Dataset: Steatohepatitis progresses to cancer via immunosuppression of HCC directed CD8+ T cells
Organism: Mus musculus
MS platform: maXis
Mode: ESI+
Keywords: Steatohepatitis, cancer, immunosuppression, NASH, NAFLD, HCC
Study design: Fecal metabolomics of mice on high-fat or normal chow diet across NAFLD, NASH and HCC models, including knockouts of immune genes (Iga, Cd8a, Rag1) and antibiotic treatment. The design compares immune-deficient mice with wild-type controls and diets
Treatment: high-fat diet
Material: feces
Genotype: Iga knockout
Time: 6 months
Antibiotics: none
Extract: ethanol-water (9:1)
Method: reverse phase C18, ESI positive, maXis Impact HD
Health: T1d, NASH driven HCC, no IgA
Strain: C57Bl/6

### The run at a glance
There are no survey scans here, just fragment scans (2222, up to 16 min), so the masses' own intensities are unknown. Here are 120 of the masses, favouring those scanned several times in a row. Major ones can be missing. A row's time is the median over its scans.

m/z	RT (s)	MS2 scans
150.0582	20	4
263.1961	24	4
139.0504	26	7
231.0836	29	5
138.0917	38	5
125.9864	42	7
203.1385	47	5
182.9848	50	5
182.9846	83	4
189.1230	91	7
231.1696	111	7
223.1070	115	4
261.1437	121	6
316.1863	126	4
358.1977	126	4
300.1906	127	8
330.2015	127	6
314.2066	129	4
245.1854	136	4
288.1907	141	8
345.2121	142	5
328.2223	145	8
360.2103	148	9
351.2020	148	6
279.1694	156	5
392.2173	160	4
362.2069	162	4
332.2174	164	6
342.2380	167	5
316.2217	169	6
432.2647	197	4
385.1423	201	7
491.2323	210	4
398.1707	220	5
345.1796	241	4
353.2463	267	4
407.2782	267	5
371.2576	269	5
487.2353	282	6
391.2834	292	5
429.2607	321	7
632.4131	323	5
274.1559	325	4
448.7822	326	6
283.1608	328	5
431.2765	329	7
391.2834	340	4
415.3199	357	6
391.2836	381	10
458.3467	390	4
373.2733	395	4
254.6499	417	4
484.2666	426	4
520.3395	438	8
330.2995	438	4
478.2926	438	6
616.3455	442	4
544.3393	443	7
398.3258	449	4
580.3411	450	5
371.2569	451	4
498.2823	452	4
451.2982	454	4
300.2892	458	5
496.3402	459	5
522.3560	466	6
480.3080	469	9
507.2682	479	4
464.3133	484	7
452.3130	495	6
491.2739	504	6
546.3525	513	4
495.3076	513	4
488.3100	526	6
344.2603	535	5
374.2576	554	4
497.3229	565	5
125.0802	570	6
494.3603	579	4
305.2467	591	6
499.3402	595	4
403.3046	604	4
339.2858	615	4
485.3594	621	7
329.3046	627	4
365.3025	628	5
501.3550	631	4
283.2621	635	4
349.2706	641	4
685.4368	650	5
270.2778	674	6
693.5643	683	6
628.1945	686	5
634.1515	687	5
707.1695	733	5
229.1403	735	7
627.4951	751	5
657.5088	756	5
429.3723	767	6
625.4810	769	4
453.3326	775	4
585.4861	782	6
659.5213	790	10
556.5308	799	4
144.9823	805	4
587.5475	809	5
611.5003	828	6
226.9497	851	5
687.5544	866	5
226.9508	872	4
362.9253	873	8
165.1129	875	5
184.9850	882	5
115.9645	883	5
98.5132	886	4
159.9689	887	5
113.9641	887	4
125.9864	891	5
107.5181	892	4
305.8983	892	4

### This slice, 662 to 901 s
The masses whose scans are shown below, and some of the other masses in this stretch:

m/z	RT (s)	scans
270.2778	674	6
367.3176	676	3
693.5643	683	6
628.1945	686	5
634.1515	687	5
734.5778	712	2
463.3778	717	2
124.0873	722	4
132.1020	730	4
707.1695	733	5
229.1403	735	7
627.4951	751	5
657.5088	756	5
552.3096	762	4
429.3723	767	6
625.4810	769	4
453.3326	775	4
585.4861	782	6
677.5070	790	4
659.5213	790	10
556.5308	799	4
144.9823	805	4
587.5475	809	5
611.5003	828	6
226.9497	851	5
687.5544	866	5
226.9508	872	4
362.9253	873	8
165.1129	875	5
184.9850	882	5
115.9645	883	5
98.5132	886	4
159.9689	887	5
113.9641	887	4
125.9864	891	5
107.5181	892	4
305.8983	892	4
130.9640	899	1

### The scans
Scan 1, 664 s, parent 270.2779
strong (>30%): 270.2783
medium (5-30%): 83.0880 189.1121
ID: Tentative composition C17H36NO+. A better scan would help confirm this.

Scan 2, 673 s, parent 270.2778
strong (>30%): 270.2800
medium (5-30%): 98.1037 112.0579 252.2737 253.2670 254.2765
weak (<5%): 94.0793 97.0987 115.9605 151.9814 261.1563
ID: Tentative composition C17H36NO+. A better scan would help confirm this.

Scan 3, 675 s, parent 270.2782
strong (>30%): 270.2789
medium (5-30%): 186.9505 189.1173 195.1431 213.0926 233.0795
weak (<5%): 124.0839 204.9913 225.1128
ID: Tentative composition C17H36NO+. A better scan would help confirm this.

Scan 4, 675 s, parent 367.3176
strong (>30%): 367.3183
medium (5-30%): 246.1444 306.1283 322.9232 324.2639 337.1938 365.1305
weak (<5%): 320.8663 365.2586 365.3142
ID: Tentative composition C21H44NaO3+. A better scan would help confirm this.

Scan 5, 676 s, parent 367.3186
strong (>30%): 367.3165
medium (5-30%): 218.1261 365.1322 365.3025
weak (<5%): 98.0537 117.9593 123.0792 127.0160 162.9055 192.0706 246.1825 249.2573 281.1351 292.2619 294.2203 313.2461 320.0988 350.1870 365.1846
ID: Tentative composition C21H44NaO3+. A better scan would help confirm this.

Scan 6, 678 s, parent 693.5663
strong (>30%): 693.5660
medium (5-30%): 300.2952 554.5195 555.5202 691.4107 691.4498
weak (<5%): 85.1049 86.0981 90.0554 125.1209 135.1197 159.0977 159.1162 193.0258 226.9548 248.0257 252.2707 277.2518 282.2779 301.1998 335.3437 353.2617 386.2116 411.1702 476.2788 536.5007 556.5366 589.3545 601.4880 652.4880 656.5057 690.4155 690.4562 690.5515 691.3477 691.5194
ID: Small ions: 159.1162 C12H15+, 90.0554 C3H8NO2+.

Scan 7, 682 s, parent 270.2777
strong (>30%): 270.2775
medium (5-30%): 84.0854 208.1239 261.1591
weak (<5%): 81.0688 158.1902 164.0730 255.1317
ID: Tentative composition C17H36NO+. A better scan would help confirm this.

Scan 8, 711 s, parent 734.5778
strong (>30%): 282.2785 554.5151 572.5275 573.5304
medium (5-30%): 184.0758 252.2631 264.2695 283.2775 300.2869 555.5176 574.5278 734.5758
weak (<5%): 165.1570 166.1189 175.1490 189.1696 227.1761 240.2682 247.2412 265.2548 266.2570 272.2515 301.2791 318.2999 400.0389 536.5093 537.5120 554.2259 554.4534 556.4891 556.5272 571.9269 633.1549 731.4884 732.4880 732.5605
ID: Composition C40H80NO10+; not identified further. Estimated probability 1.00. Likely class: Sphingolipids.
Peak formulas, by exact mass:
  734.5758: C40H80NO10+ (precursor)
  554.5151: C34H68NO4+
  282.2785: C18H36NO+
  264.2695: C18H34N+
  184.0758: C12H10NO+

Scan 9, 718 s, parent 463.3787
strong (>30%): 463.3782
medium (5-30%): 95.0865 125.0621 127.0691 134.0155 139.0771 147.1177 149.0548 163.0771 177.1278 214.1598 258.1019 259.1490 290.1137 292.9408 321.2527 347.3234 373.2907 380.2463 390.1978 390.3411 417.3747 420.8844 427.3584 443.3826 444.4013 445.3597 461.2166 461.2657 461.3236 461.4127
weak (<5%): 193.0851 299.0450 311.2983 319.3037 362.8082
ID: Tentative composition C29H51O4+. A better scan would help confirm this.

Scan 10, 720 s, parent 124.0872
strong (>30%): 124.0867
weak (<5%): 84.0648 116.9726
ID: Tentative composition C6H10N3+. A better scan would help confirm this.

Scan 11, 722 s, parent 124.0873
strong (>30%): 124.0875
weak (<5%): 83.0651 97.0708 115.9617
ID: Tentative composition C6H10N3+. A better scan would help confirm this.

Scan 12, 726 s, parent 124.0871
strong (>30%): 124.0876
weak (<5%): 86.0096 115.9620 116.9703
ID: Tentative composition C6H10N3+. A better scan would help confirm this.

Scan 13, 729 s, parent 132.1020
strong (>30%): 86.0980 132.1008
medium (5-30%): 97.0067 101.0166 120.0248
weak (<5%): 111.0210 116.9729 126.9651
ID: Composition C6H14NO2+; not identified further. A better scan would help confirm this.

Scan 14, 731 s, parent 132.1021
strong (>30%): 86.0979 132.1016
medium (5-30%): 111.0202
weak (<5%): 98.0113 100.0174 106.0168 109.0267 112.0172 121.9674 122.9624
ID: Composition C6H14NO2+; not identified further. A better scan would help confirm this.

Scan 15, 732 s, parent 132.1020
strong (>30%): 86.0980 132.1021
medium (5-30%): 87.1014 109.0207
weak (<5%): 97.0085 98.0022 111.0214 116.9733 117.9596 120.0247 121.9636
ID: Composition C6H14NO2+; not identified further. A better scan would help confirm this.

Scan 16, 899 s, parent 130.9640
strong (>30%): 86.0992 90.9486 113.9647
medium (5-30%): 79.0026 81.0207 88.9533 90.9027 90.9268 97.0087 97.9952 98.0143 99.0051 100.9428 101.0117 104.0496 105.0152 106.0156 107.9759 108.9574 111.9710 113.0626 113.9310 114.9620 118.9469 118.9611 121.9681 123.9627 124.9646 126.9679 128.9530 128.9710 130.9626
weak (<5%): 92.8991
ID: Reads as inorganic or metal-containing ion. Estimated probability 0.65.

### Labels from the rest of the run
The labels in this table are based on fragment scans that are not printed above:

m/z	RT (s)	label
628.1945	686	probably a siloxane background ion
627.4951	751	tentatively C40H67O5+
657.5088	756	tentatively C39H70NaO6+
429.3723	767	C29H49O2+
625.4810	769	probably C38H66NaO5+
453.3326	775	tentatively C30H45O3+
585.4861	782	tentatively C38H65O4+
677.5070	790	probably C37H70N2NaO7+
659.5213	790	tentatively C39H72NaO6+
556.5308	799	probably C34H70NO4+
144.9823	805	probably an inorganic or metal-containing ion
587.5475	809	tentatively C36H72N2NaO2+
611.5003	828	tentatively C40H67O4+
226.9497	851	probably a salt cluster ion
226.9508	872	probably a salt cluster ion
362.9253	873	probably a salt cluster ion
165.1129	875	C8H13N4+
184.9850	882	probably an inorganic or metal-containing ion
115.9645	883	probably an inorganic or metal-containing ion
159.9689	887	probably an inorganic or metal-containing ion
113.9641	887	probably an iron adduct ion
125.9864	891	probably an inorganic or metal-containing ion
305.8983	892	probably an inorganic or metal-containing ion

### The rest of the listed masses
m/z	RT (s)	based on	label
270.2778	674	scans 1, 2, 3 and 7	tentatively C17H36NO+
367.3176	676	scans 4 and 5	tentatively C21H44NaO3+
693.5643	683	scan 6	unlabelled
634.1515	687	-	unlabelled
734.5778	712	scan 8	C40H80NO10+
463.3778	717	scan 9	tentatively C29H51O4+
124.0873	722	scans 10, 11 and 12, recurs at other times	tentatively C6H10N3+ (perhaps background, or a peak's tail)
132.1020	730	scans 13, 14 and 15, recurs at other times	probably C6H14NO2+ (perhaps background, or a peak's tail)
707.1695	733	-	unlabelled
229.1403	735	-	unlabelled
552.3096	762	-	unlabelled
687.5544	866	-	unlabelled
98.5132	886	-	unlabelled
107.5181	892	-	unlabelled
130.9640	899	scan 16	probably an inorganic or metal-containing ion